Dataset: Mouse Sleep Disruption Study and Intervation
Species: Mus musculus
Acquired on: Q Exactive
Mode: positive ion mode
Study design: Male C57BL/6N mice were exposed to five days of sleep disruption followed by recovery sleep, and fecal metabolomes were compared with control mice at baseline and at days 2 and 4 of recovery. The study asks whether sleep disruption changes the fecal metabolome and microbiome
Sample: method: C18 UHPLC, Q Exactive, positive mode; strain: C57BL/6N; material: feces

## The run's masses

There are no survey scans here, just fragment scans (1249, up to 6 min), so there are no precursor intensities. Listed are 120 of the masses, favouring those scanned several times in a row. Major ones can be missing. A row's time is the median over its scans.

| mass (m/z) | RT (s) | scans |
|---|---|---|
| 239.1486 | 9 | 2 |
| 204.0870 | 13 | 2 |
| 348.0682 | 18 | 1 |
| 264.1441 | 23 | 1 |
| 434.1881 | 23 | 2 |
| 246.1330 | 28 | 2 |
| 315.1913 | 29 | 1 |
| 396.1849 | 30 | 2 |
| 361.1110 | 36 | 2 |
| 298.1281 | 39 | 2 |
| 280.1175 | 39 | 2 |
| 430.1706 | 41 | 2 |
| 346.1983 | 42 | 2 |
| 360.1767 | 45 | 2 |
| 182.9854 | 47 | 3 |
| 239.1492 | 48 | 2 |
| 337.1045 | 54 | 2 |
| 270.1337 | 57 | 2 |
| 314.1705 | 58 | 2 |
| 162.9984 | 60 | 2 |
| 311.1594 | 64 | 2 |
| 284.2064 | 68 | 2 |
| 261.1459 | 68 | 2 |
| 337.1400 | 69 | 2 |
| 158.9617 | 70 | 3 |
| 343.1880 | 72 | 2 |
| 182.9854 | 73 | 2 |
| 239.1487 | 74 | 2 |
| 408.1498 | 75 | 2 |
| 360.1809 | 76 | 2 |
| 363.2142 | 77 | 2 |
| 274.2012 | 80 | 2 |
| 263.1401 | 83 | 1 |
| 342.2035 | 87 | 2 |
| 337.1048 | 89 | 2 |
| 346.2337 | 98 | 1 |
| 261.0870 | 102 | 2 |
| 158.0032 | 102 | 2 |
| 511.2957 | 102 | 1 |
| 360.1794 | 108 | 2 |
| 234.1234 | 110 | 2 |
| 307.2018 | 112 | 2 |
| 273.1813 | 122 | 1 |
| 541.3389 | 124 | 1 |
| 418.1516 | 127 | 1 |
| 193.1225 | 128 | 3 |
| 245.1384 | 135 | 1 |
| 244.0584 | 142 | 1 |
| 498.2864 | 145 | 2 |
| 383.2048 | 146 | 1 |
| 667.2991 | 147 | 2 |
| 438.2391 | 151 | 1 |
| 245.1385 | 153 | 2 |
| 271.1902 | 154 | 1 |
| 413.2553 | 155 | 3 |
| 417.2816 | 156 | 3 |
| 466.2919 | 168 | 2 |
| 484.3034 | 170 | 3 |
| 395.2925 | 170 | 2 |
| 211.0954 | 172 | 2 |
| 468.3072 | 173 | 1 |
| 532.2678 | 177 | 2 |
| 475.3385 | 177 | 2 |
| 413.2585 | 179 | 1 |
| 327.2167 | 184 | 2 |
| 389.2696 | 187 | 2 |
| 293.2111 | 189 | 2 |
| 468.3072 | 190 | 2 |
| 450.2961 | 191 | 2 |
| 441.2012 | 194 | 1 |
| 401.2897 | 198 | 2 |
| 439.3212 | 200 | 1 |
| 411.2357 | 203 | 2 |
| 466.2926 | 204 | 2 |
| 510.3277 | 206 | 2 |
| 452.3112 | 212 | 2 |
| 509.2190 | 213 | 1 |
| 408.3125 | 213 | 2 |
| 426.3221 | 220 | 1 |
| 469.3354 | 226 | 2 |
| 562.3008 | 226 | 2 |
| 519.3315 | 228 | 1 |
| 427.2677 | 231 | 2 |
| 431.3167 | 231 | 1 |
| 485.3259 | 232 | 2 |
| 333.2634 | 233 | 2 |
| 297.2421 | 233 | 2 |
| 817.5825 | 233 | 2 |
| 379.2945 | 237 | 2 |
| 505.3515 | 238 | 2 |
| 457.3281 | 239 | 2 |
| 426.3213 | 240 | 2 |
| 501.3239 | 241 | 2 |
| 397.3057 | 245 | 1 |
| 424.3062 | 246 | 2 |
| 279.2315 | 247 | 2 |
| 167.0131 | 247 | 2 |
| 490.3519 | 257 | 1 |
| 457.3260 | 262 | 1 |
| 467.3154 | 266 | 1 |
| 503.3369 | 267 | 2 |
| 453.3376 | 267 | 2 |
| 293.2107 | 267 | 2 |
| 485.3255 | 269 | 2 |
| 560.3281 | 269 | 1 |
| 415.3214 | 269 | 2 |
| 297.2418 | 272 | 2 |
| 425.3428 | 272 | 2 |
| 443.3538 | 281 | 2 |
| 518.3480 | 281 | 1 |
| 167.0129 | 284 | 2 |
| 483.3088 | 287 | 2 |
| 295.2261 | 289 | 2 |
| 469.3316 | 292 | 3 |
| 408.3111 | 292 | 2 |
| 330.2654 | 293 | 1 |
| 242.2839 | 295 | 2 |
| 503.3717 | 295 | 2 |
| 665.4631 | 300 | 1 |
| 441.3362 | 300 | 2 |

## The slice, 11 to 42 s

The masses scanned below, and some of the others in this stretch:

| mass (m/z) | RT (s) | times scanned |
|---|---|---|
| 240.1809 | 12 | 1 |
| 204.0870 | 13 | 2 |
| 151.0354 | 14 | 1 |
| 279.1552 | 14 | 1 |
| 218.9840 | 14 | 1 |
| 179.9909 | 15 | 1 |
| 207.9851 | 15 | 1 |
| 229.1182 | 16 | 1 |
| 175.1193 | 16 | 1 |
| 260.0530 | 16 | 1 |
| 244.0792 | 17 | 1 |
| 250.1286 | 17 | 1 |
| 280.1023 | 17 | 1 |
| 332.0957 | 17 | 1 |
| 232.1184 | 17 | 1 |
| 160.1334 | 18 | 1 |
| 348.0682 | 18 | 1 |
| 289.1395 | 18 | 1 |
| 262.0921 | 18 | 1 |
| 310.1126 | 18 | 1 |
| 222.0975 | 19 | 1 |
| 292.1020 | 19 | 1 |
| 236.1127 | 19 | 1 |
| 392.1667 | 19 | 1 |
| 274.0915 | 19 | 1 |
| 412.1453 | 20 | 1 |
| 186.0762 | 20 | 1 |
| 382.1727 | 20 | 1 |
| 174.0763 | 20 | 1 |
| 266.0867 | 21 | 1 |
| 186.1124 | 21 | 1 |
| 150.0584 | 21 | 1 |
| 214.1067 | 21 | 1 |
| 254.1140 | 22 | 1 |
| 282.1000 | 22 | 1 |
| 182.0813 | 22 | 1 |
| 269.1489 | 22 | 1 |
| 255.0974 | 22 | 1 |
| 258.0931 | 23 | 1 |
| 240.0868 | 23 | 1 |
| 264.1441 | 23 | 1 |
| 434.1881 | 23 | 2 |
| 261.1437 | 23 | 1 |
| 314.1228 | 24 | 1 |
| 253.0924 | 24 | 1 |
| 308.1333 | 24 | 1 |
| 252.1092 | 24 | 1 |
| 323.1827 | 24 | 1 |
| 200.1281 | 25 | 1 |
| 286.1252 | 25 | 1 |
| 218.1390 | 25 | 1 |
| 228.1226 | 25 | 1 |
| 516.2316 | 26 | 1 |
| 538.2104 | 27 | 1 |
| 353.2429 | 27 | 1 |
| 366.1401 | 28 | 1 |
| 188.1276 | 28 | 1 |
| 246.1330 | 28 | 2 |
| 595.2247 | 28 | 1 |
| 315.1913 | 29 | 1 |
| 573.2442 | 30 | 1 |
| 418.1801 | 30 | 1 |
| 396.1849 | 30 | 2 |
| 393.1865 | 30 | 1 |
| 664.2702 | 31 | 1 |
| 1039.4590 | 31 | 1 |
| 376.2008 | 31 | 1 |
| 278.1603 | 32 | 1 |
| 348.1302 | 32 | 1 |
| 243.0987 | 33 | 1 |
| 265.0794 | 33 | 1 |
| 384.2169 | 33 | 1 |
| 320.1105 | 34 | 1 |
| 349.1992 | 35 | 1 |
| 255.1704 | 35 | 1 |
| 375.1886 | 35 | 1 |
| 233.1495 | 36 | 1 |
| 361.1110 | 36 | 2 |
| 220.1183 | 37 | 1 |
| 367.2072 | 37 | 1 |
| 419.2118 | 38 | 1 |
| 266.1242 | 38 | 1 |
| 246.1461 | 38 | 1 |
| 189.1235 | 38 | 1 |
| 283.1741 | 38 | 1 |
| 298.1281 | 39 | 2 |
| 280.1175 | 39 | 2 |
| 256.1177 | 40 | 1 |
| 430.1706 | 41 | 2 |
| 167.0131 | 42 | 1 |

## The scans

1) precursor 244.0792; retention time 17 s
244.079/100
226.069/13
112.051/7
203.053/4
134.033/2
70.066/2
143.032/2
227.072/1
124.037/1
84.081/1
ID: Tentatively N-acetylglucosamine, CC(=O)NC1C(O)OC(CO)C(O)C1O or a related isomer (C8H15NO6, [M+Na]+). Class: Organooxygen compounds.
Annotated peaks:
244.079: precursor
226.069: C8H13NNaO5+ loss of H2O
203.053: C6H12NaO6+ loss of C2H3N
143.032: C4H8NaO4+
124.037: C4H7NNaO2+
84.081: C5H10N+
70.066: C4H8N+
Possible structures for C8H15NO6 [M+Na]+ (probability):
N-acetylglucosamine, CC(=O)NC1C(O)OC(CO)C(O)C1O, p=0.36
N-Acetyl-D-Mannosamine, CC(=O)NC(C=O)C(O)C(O)C(O)CO, p=0.12
none of these, p=0.52

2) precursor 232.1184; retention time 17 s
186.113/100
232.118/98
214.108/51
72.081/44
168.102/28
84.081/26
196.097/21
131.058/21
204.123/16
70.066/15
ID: Ion formula C10H18NO5+; adduct and structure open. Class: Carboxylic acids and derivatives.
Annotated peaks:
232.118: precursor
214.108: C10H16NO4+ loss of H2O
204.123: C9H18NO4+ loss of CO
196.097: C10H14NO3+ loss of 2 H2O
186.113: C9H16NO3+ loss of CH2O2
168.102: C9H14NO2+ loss of CH2O2 + H2O
84.081: C5H10N+
72.081: C4H10N+
70.066: C4H8N+

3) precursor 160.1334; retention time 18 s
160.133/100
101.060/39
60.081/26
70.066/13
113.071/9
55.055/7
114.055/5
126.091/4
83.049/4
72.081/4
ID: Ion formula C8H18NO2+; adduct and structure open.
Annotated peaks:
160.133: precursor
126.091: C7H12NO+
101.060: C5H9O2+ loss of C3H9N
83.049: C5H7O+
72.081: C4H10N+ loss of C4H8O2
70.066: C4H8N+ loss of C4H10O2
60.081: C3H10N+
55.055: C4H7+

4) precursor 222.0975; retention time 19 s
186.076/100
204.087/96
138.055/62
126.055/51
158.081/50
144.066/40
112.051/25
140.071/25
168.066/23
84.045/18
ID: Elutes with scan 1, and together they fit one molecule, C8H15NO6, as [M+Na]+ there and [M+H]+ here. That would make the ion C8H16NO6+.
Annotated peaks:
204.087: C8H14NO5+ loss of H2O
186.076: C8H12NO4+ loss of 2 H2O
168.066: C8H10NO3+ loss of 3 H2O
158.081: C7H12NO3+ loss of CH2O2 + H2O
144.066: C6H10NO3+ loss of C2H6O3
140.071: C7H10NO2+
138.055: C7H8NO2+
126.055: C6H8NO2+
84.045: C4H6NO+
Possible structures for C8H15NO6 [M+H]+ (probability):
N-Acetyl-D-Mannosamine, CC(=O)NC(C=O)C(O)C(O)C(O)CO, p=0.11
N-acetylglucosamine, CC(=O)NC1C(O)OC(CO)C(O)C1O, p=0.10
CN(C=O)C1C(O)OC(CO)C(O)C1O, p=0.04
none of these, p=0.75

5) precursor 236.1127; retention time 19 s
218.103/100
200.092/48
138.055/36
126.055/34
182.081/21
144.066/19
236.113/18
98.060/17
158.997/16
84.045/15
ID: C9H18NO6+; most likely C9H17NO6 as [M+H]+. No structure assigned. Class: Organooxygen compounds.
Annotated peaks:
236.113: precursor
218.103: C9H16NO5+ loss of H2O
200.092: C9H14NO4+ loss of 2 H2O
182.081: C9H12NO3+ loss of 3 H2O
144.066: C6H10NO3+ loss of C3H8O3
138.055: C7H8NO2+
126.055: C6H8NO2+
98.060: C5H8NO+
84.045: C4H6NO+

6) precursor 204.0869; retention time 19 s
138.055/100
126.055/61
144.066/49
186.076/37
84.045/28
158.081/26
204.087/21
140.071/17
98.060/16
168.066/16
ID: Ion formula C8H14NO5+; adduct and structure open.
Annotated peaks:
204.087: precursor
186.076: C8H12NO4+ loss of H2O
168.066: C8H10NO3+ loss of 2 H2O
158.081: C7H12NO3+ loss of CH2O2
144.066: C6H10NO3+ loss of C2H4O2
140.071: C7H10NO2+ loss of CH2O2 + H2O
138.055: C7H8NO2+
126.055: C6H8NO2+ loss of C2H6O3
98.060: C5H8NO+
84.045: C4H6NO+

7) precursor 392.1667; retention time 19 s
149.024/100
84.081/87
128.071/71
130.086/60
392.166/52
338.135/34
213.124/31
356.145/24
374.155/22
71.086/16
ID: C15H26N3O9+; most likely C15H25N3O9 as [M+H]+. No structure assigned. Class: Carboxylic acids and derivatives.
Annotated peaks:
392.166: precursor
374.155: C15H24N3O8+ loss of H2O
356.145: C15H22N3O7+ loss of 2 H2O
338.135: C15H20N3O6+ loss of 3 H2O
213.124: C10H17N2O3+
149.024: C8H5O3+
130.086: C6H12NO2+
128.071: C6H10NO2+
84.081: C5H10N+
71.086: C5H11+

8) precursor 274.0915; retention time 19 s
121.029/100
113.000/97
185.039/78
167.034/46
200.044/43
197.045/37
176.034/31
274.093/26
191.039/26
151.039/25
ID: Ion formula C11H16NO7+; adduct and structure open.
Annotated peaks:
274.093: precursor
197.045: C9H9O5+ loss of C2H7NO2
176.034: C9H6NO3+
167.034: C8H7O4+
151.039: C8H7O3+
121.029: C7H5O2+

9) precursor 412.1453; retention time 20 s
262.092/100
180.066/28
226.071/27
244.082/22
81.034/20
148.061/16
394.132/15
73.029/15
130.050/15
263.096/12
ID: Small ions: 130.050 C5H8NO3+, 81.034 C5H5O+, 73.029 C3H5O2+. No confident formula. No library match.

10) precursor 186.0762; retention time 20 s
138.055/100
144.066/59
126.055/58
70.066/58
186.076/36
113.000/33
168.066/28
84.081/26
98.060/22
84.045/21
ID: Ion formula C8H12NO4+; adduct and structure open.
Annotated peaks:
186.076: precursor
168.066: C8H10NO3+ loss of H2O
144.066: C6H10NO3+ loss of C2H2O
138.055: C7H8NO2+ loss of CH4O2
126.055: C6H8NO2+ loss of C2H4O2
98.060: C5H8NO+ loss of C3H4O3
84.081: C5H10N+
84.045: C4H6NO+
70.066: C4H8N+

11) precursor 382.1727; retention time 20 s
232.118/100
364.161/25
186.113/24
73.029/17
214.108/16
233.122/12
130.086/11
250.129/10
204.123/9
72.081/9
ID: C15H28NO10+; most likely C15H27NO10 as [M+H]+. No structure assigned. Class: Carboxylic acids and derivatives.
Annotated peaks:
364.161: C15H26NO9+ loss of H2O
250.129: C10H20NO6+
232.118: C10H18NO5+
214.108: C10H16NO4+
204.123: C9H18NO4+
186.113: C9H16NO3+
130.086: C6H12NO2+
73.029: C3H5O2+
72.081: C4H10N+

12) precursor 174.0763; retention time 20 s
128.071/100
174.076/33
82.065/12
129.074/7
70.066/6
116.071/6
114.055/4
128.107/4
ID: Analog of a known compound (CCC(NC(C)C(=O)O)C(=O)O); mass difference -2.0157, -H2. So [M+H]+ of C7H11NO4. Suggests two fewer hydrogens (one more ring or double bond). The link is tentative.
Annotated peaks:
174.076: precursor
128.071: C6H10NO2+ loss of CH2O2
116.071: C5H10NO2+ loss of C2H2O2
114.055: C5H8NO2+ loss of C2H4O2
82.065: C5H8N+ loss of C2H4O4
70.066: C4H8N+

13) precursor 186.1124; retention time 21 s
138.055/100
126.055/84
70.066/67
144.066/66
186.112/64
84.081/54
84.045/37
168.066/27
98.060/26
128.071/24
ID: Ion formula C9H16NO3+; adduct and structure open.
Annotated peaks:
186.112: precursor
144.066: C6H10NO3+ loss of C3H6
138.055: C7H8NO2+
128.071: C6H10NO2+ loss of C3H6O
126.055: C6H8NO2+ loss of C3H8O
98.060: C5H8NO+ loss of C4H8O2
84.081: C5H10N+
84.045: C4H6NO+
70.066: C4H8N+
Possible structures for C9H19NO5 [M+H-2H2O]+ (probability):
3,4,5,6-tetrahydroxy-2-(propan-2-ylamino)hexanal, CC(C)NC(C=O)C(O)C(O)C(O)CO, p=0.10
none of these, p=0.90

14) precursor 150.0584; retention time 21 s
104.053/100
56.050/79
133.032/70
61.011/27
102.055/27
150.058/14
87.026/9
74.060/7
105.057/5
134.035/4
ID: [M+H]+ of Methionine (C5H11NO2S); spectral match. CSCCC(N)C(=O)O. (Organic acids and derivatives / Carboxylic acids and derivatives).
Annotated peaks:
150.058: precursor
133.032: C5H9O2S+ loss of NH3
104.053: C4H10NS+ loss of CH2O2
102.055: C4H8NO2+ loss of CH4S
87.026: C4H7S+ loss of CH5NO2
74.060: C3H8NO+ loss of C2H4OS
61.011: C2H5S+ loss of C3H7NO2
56.050: C3H6N+ loss of C2H6O2S

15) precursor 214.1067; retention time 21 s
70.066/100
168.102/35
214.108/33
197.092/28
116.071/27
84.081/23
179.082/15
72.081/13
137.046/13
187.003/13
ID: C10H16NO4+; most likely C10H15NO4 as [M+H]+. No structure assigned. Class: Carboxylic acids and derivatives.
Annotated peaks:
214.108: precursor
168.102: C9H14NO2+ loss of CH2O2
116.071: C5H10NO2+ loss of C5H6O2
84.081: C5H10N+
72.081: C4H10N+
70.066: C4H8N+

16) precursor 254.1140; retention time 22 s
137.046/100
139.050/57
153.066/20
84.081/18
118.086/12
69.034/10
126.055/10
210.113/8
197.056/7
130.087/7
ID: Tentative composition C11H16N3O4+.
Annotated peaks:
197.056: C8H9N2O4+ loss of C3H7N
153.066: C7H9N2O2+
139.050: C6H7N2O2+
130.087: C6H12NO2+
126.055: C6H8NO2+
118.086: C5H12NO2+
84.081: C5H10N+
69.034: C4H5O+

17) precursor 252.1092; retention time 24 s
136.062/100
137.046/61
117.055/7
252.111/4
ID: Tentatively Deoxyadenosine, Nc1ncnc2c1ncn2C1CC(O)C(CO)O1 (C10H13N5O3, [M+H]+).
Annotated peaks:
252.111: precursor
137.046: C5H5N4O+
136.062: C5H6N5+
117.055: C5H9O3+
Possible structures for C10H13N5O3 [M+H]+ (probability):
Deoxyadenosine, Nc1ncnc2c1ncn2C1CC(O)C(CO)O1, p=0.54
cordycepin, Nc1ncnc2c1ncn2C1OC(CO)CC1O, p=0.10
5'-deoxyadenosine, CC1OC(n2cnc3c(N)ncnc32)C(O)C1O, p=0.07
none of these, p=0.29

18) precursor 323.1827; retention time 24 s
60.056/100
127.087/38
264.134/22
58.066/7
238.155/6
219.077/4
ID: Tentative composition C14H23N6O3+.
Annotated peaks:
264.134: C13H18N3O3+ loss of CH5N3
238.155: C12H20N3O2+ loss of C2H3N3O
219.077: C11H11N2O3+
127.087: C6H11N2O+
58.066: C3H8N+

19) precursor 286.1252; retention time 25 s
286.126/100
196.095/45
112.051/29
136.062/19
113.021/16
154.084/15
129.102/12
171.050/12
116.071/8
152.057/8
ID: Tentative composition C11H21NNaO6+. This ion alone may not settle the call.
Annotated peaks:
286.126: precursor
196.095: C8H15NNaO3+ loss of C3H6O3
154.084: C6H13NNaO2+
116.071: C5H10NO2+
113.021: C3H6NaO3+

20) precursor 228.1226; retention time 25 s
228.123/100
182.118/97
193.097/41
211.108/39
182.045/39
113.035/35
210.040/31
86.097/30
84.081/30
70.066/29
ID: Tentative composition C11H18NO4+. Class: Carboxylic acids and derivatives.
Annotated peaks:
228.123: precursor
182.118: C10H16NO2+ loss of CH2O2
86.097: C5H12N+
84.081: C5H10N+
70.066: C4H8N+

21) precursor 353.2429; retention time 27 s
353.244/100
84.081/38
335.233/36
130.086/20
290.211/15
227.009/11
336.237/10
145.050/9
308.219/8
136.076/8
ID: C19H33N2O4+; most likely C19H32N2O4 as [M+H]+. No structure assigned.
Annotated peaks:
353.244: precursor
335.233: C19H31N2O3+ loss of H2O
290.211: C18H28NO2+ loss of CH5NO2
145.050: C6H9O4+
136.076: C8H10NO+
130.086: C6H12NO2+
84.081: C5H10N+

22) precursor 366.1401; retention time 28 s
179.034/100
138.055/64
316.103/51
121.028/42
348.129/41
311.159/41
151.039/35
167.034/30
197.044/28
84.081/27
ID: C14H24NO10+; most likely C14H23NO10 as [M+H]+. No structure assigned.
Annotated peaks:
348.129: C14H22NO9+ loss of H2O
316.103: C13H18NO8+
197.044: C9H9O5+
179.034: C9H7O4+
167.034: C8H7O4+
151.039: C8H7O3+
138.055: C7H8NO2+
121.028: C7H5O2+
84.081: C5H10N+
Possible structures for C14H23NO10 [M+H]+ (probability):
N-acetyl-9-O-acetyl-2-O-methyl-alpha-neuraminic acid, COC1(C(=O)O)CC(O)C(NC(C)=O)C(C(O)C(O)COC(C)=O)O1, p=0.21
COC(CO)C(O)C1OC(O)(C(=O)O)CC(OC(C)=O)C1NC(C)=O, p=0.05
COC(COC(C)=O)C(O)C1OC(O)(C(=O)O)CC(O)C1NC(C)=O, p=0.03
none of these, p=0.71

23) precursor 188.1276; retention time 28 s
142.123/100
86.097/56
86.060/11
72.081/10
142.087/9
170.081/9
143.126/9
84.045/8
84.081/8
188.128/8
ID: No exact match. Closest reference: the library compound, CCC=CC(=O)NC(C(=O)O)C(C)C ([M+H]+ 200.1281), shifted by -12.0000 (-C). That gives C9H17NO3 ([M+H]+). The scaffold is a hypothesis.
Annotated peaks:
188.128: precursor
142.123: C8H16NO+ loss of CH2O2
142.087: C7H12NO2+ loss of C2H6O
86.097: C5H12N+
86.060: C4H8NO+
84.081: C5H10N+
84.045: C4H6NO+
72.081: C4H10N+

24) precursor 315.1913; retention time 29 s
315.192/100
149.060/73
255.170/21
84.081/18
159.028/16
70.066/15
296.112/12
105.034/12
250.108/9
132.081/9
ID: Tentative composition C15H27N2O5+. This spectrum alone may not be enough to confirm it.
Annotated peaks:
315.192: precursor
255.170: C13H23N2O3+ loss of C2H4O2
159.028: C6H7O5+
149.060: C9H9O2+
132.081: C9H10N+
105.034: C7H5O+
84.081: C5H10N+
70.066: C4H8N+

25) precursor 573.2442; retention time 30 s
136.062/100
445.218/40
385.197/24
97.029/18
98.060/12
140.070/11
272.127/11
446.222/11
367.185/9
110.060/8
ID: Small ions: 98.060 C5H8NO+, 97.029 C5H5O2+. No confident formula. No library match.

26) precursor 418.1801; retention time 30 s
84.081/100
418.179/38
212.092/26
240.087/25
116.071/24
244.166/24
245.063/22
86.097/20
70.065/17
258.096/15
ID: C17H28N3O9+; most likely C17H27N3O9 as [M+H]+. No structure assigned. Class: Carboxylic acids and derivatives.
Annotated peaks:
418.179: precursor
258.096: C11H16NO6+
245.063: C5H13N2O9+
244.166: C11H22N3O3+
240.087: C11H14NO5+
212.092: C10H14NO4+
116.071: C5H10NO2+
86.097: C5H12N+
84.081: C5H10N+
70.065: C4H8N+

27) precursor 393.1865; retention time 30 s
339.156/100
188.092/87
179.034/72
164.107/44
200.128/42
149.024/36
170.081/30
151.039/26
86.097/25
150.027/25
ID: Tentative composition C16H29N2O9+.
Annotated peaks:
339.156: C16H23N2O6+ loss of 3 H2O
200.128: C10H18NO3+
188.092: C8H14NO4+
179.034: C9H7O4+
170.081: C8H12NO3+
164.107: C10H14NO+
151.039: C8H7O3+
149.024: C8H5O3+
86.097: C5H12N+
Possible structures for C16H28N2O9 [M+H]+ (probability):
CCCCC(=O)NCC(O)C(O)C1OC(O)(C(=O)O)CC(O)C1NC(C)=O, p=0.19
CCC(C)C(=O)NCC(O)C(O)C1OC(O)(C(=O)O)CC(O)C1NC(C)=O, p=0.05
none of these, p=0.76

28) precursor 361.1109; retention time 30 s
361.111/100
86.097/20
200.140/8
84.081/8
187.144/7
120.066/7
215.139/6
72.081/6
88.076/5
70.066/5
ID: Small ions: 120.066 C4H10NO3+, 88.076 C4H10NO+, 86.097 C5H12N+, 84.081 C5H10N+, 72.081 C4H10N+, 70.066 C4H8N+. Often a marker: 86.097 (leucine or isoleucine immonium), 84.081 (lysine or pipecolate immonium), 70.066 (proline immonium); isomers are possible. No confident formula. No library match.

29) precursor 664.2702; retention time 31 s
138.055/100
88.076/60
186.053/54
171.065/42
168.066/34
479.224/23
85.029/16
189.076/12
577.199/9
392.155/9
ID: Small ions: 88.076 C4H10NO+, 85.029 C4H5O2+. No confident formula. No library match.

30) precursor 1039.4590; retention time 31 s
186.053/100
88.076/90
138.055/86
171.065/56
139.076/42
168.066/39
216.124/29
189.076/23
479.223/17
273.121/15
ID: Small ions: 88.076 C4H10NO+. No confident formula. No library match.

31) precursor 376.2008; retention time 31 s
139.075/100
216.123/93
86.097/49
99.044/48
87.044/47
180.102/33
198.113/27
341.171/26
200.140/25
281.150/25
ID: Small ions: 87.044 C4H7O2+, 86.097 C5H12N+. Often a marker: 86.097 (leucine or isoleucine immonium); isomers are possible. No confident formula. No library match.

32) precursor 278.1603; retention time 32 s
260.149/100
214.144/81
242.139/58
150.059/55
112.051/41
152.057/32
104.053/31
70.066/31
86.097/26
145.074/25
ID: Tentative composition C12H24NO6+.
Annotated peaks:
260.149: C12H22NO5+ loss of H2O
242.139: C12H20NO4+ loss of 2 H2O
214.144: C11H20NO3+ loss of CH2O2 + H2O
86.097: C5H12N+
70.066: C4H8N+

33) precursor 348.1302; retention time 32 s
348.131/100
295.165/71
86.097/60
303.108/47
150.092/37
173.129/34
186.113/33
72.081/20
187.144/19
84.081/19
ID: Tentative composition C14H22NO9+. This scan alone may not settle the call.
Annotated peaks:
348.131: precursor
303.108: C13H19O8+ loss of CH3NO
186.113: C9H16NO3+
150.092: C9H12NO+

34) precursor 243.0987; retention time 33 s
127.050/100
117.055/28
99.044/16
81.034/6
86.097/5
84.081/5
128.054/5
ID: [M+H]+, C10H14N2O5, Cc1cn(C2CC(O)C(CO)O2)c(=O)nc1O, Thymidine [level 2] A positional isomer or stereoisomer could give the same spectrum. (Pyrimidine nucleosides).
Annotated peaks:
127.050: C5H7N2O2+
117.055: C5H9O3+
99.044: C5H7O2+
81.034: C5H5O+

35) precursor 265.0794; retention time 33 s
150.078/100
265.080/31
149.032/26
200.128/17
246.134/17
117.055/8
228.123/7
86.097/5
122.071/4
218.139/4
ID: Comes out with scan 34, and together they fit one molecule, C10H14N2O5, as [M+H]+ there and [M+Na]+ here. That would make the ion C10H14N2NaO5+.

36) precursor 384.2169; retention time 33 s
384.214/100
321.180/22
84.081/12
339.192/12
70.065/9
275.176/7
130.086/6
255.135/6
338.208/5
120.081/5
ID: Small ions: 120.081 C8H10N+, 84.081 C5H10N+, 70.065 C4H8N+. Often a marker: 120.081 (phenylalanine immonium), 84.081 (lysine or pipecolate immonium), 70.065 (proline immonium); isomers are possible. No confident formula. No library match.

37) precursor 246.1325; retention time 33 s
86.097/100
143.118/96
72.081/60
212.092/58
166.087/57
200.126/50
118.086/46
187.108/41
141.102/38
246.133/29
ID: C11H20NO5+; most likely C11H19NO5 as [M+H]+. No structure assigned. Class: Carboxylic acids and derivatives.
Annotated peaks:
246.133: precursor
212.092: C10H14NO4+
166.087: C9H12NO2+
118.086: C5H12NO2+
86.097: C5H12N+
72.081: C4H10N+

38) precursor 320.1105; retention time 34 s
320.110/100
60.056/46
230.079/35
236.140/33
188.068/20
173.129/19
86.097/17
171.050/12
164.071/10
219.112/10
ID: Tentative composition C14H19NNaO6+.
Annotated peaks:
320.110: precursor
230.079: C11H13NNaO3+ loss of C3H6O3
188.068: C9H11NNaO2+
164.071: C9H10NO2+
86.097: C5H12N+

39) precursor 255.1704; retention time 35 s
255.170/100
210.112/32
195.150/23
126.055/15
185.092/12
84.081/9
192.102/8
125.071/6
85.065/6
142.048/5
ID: Tentative composition C13H23N2O3+. This ion alone may not settle the call.
Annotated peaks:
255.170: precursor
210.112: C11H16NO3+ loss of C2H7N
195.150: C11H19N2O+ loss of C2H4O2
192.102: C11H14NO2+
185.092: C8H13N2O3+ loss of C5H10
126.055: C6H8NO2+
125.071: C6H9N2O+
85.065: C5H9O+
84.081: C5H10N+

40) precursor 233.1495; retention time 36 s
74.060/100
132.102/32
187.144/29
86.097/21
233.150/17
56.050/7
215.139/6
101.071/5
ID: C10H21N2O4+; most likely C10H20N2O4 as [M+H]+. No structure assigned. Class: Carboxylic acids and derivatives.
Annotated peaks:
233.150: precursor
215.139: C10H19N2O3+ loss of H2O
187.144: C9H19N2O2+ loss of CH2O2
132.102: C6H14NO2+
101.071: C4H9N2O+
86.097: C5H12N+
74.060: C3H8NO+
56.050: C3H6N+

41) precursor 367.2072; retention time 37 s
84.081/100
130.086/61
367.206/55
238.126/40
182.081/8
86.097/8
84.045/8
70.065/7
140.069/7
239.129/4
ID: Tentative composition C15H31N2O8+. This ion alone may not settle the call.
Annotated peaks:
367.206: precursor
182.081: C9H12NO3+
130.086: C6H12NO2+
86.097: C5H12N+
84.081: C5H10N+
84.045: C4H6NO+
70.065: C4H8N+

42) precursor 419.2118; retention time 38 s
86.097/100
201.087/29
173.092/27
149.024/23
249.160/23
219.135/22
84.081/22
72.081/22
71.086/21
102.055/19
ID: C17H31N4O8+; most likely C17H30N4O8 as [M+H]+. No structure assigned.
Annotated peaks:
249.160: C14H21N2O2+
219.135: C9H19N2O4+
201.087: C8H13N2O4+
173.092: C7H13N2O3+
149.024: C8H5O3+
102.055: C4H8NO2+
86.097: C5H12N+
84.081: C5H10N+
72.081: C4H10N+
71.086: C5H11+

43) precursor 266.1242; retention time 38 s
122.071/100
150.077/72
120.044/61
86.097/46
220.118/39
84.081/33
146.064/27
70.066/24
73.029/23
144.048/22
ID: Tentative composition C11H16N5O3+. This scan alone may not settle the call.
Annotated peaks:
220.118: C10H14N5O+ loss of CH2O2
150.077: C6H8N5+
122.071: C6H8N3+
120.044: C7H6NO+
86.097: C5H12N+
84.081: C5H10N+
73.029: C3H5O2+
70.066: C4H8N+
Possible structures for C11H15N5O3 [M+H]+ (probability):
N6-Methyl-deoxyadenosine, CNc1ncnc2c1ncn2C1CC(O)C(CO)O1, p=0.14
none of these, p=0.86

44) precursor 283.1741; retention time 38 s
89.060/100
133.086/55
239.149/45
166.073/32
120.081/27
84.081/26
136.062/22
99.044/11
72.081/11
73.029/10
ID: Small ions: 133.086 C6H13O3+, 89.060 C4H9O2+, 84.081 C5H10N+, 73.029 C3H5O2+, 72.081 C4H10N+. Often a marker: 133.086 (polyethylene glycol unit), 89.060 (polyethylene glycol unit), 84.081 (lysine or pipecolate immonium); isomers are possible. No confident formula. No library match.

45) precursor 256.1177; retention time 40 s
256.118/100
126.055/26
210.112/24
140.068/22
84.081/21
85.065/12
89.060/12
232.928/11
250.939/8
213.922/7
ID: Tentative composition C12H18NO5+. This scan alone may not settle the call.
Annotated peaks:
256.118: precursor
210.112: C11H16NO3+ loss of CH2O2
126.055: C6H8NO2+
89.060: C4H9O2+
85.065: C5H9O+
84.081: C5H10N+

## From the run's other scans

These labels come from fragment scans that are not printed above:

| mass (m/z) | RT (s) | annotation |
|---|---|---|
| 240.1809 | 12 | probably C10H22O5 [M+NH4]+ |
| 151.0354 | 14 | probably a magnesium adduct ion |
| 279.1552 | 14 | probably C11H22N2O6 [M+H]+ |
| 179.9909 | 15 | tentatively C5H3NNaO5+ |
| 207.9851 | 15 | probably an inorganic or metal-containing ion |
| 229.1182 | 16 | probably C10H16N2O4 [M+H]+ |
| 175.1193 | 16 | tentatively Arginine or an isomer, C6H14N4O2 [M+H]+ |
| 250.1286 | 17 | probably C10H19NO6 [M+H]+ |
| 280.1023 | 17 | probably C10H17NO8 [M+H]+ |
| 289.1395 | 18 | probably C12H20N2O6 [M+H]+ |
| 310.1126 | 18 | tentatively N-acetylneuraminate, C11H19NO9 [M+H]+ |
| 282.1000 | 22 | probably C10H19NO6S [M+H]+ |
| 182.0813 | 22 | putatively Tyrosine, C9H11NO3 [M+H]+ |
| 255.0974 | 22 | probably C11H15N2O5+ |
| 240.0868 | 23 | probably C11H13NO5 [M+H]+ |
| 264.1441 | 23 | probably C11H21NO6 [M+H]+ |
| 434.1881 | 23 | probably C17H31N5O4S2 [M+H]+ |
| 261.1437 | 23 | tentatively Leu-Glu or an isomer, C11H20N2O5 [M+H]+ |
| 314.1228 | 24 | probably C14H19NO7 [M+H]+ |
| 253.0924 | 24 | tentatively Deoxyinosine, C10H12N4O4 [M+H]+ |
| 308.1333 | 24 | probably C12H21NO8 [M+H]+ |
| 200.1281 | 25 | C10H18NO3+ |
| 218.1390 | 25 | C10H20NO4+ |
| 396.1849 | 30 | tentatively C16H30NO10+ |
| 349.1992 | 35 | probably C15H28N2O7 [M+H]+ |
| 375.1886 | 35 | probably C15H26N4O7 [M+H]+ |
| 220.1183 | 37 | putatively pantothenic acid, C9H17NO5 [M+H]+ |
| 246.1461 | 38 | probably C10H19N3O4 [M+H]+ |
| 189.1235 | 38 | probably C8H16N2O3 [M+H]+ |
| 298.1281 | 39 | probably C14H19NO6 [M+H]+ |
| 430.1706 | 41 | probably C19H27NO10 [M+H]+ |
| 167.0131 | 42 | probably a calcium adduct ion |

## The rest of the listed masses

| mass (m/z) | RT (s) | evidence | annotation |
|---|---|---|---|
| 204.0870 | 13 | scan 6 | C8H14NO5+ |
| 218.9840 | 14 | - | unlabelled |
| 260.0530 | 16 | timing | probably [M+K]+ of the molecule that gives 244.0792 (tentatively N-acetylglucosamine or an isomer) |
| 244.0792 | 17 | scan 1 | tentatively N-acetylglucosamine or an isomer, C8H15NO6 [M+Na]+ |
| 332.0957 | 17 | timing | probably [M+Na]+ of the molecule that gives 310.1126 (tentatively N-acetylneuraminate) |
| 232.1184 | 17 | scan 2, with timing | probably [M+H-H2O]+ of the molecule that gives 250.1286 (C10H19NO6) |
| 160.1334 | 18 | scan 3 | C8H18NO2+ |
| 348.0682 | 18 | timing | probably [M+K]+ of the molecule that gives 310.1126 (tentatively N-acetylneuraminate) |
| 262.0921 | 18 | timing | probably [M+H-H2O]+ of the molecule that gives 280.1023 (C10H17NO8) |
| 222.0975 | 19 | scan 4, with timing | probably [M+H]+ of the molecule that gives 244.0792 (tentatively N-acetylglucosamine or an isomer) |
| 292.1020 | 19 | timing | probably [M+H-H2O]+ of the molecule that gives 310.1126 (tentatively N-acetylneuraminate) |
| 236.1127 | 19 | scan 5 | probably C9H17NO6 [M+H]+ |
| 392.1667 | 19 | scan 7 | probably C15H25N3O9 [M+H]+ |
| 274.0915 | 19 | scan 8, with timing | C11H16NO7+, though it may just be [M+Na]+ of the molecule that gives 252.1092 (tentatively Deoxyadenosine) |
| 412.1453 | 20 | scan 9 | unlabelled |
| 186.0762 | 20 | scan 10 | C8H12NO4+ |
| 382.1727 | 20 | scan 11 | probably C15H27NO10 [M+H]+ |
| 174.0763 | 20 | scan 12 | probably C7H11NO4 [M+H]+ |
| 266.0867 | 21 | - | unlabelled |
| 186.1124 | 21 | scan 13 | C9H16NO3+ |
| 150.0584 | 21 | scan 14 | putatively Methionine, C5H11NO2S [M+H]+ |
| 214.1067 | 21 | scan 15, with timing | probably [M+H-2H2O]+ of the molecule that gives 250.1286 (C10H19NO6) |
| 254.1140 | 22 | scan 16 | tentatively C11H16N3O4+ |
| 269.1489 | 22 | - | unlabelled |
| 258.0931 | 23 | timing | probably [M+Na]+ of the molecule that gives 236.1127 (C9H17NO6) |
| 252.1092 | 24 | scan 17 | tentatively Deoxyadenosine, C10H13N5O3 [M+H]+ |
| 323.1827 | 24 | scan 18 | tentatively C14H23N6O3+ |
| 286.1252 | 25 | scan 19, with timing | probably [M+Na]+ of the molecule that gives 264.1441 (C11H21NO6) |
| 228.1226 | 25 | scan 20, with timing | probably [M+H-H2O]+ of the molecule that gives 246.1330 (C11H19NO5) |
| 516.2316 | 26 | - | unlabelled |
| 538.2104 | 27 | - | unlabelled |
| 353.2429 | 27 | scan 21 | probably C19H32N2O4 [M+H]+ |
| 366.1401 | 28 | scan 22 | probably C14H23NO10 [M+H]+ |
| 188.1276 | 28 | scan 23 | probably C9H17NO3 [M+H]+ |
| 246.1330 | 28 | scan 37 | probably C11H19NO5 [M+H]+ |
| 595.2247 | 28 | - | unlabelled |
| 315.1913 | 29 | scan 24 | tentatively C15H27N2O5+ |
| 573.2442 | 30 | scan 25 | unlabelled |
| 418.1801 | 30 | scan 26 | probably C17H27N3O9 [M+H]+ |
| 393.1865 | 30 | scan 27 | tentatively C16H29N2O9+ |
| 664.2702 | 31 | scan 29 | unlabelled |
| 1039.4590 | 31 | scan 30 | unlabelled |
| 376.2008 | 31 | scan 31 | unlabelled |
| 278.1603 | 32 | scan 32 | tentatively C12H24NO6+ |
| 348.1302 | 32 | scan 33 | tentatively C14H22NO9+ |
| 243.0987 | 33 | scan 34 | putatively Thymidine, C10H14N2O5 [M+H]+ |
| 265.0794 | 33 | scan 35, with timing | probably [M+Na]+ of the molecule that gives 243.0987 (putatively Thymidine) |
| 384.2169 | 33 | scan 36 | unlabelled |
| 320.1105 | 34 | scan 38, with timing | probably [M+Na]+ of the molecule that gives 298.1281 (C14H19NO6) |
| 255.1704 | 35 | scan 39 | tentatively C13H23N2O3+ |
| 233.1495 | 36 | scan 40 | probably C10H20N2O4 [M+H]+ |
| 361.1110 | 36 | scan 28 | unlabelled |
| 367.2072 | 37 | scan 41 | tentatively C15H31N2O8+ |
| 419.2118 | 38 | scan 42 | probably C17H30N4O8 [M+H]+ |
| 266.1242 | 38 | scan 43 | tentatively C11H16N5O3+ |
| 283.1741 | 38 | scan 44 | unlabelled |
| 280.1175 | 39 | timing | probably [M+H-H2O]+ of the molecule that gives 298.1281 (C14H19NO6) |
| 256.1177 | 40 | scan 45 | tentatively C12H18NO5+ |

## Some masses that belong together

- At 17 s, 3 masses probably come from one molecule, tentatively N-acetylglucosamine or an isomer (C8H15NO6): 244.0792 [M+Na]+, 222.0975 [M+H]+ and 260.0530 [M+K]+.
- At 17 s, 3 masses probably come from one molecule, C10H19NO6: 250.1286 [M+H]+, 232.1184 [M+H-H2O]+ and 214.1067 [M+H-2H2O]+.
- At 17 s, 2 masses probably come from one molecule, C10H17NO8: 280.1023 [M+H]+ and 262.0921 [M+H-H2O]+.
- At 18 s, 4 masses probably come from one molecule, tentatively N-acetylneuraminate (C11H19NO9): 310.1126 [M+H]+, 332.0957 [M+Na]+, 348.0682 [M+K]+ and 292.1020 [M+H-H2O]+.
- At 19 s, 2 masses probably come from one molecule, C9H17NO6: 236.1127 [M+H]+ and 258.0931 [M+Na]+.
- At 23 s, 2 masses probably come from one molecule, C11H21NO6: 264.1441 [M+H]+ and 286.1252 [M+Na]+.
- At 28 s, 2 masses probably come from one molecule, C11H19NO5: 246.1330 [M+H]+ and 228.1226 [M+H-H2O]+.
- At 33 s, 2 masses probably come from one molecule, putatively Thymidine (C10H14N2O5): 243.0987 [M+H]+ and 265.0794 [M+Na]+.
- At 39 s, 3 masses probably come from one molecule, C14H19NO6: 298.1281 [M+H]+, 320.1105 [M+Na]+ and 280.1175 [M+H-H2O]+.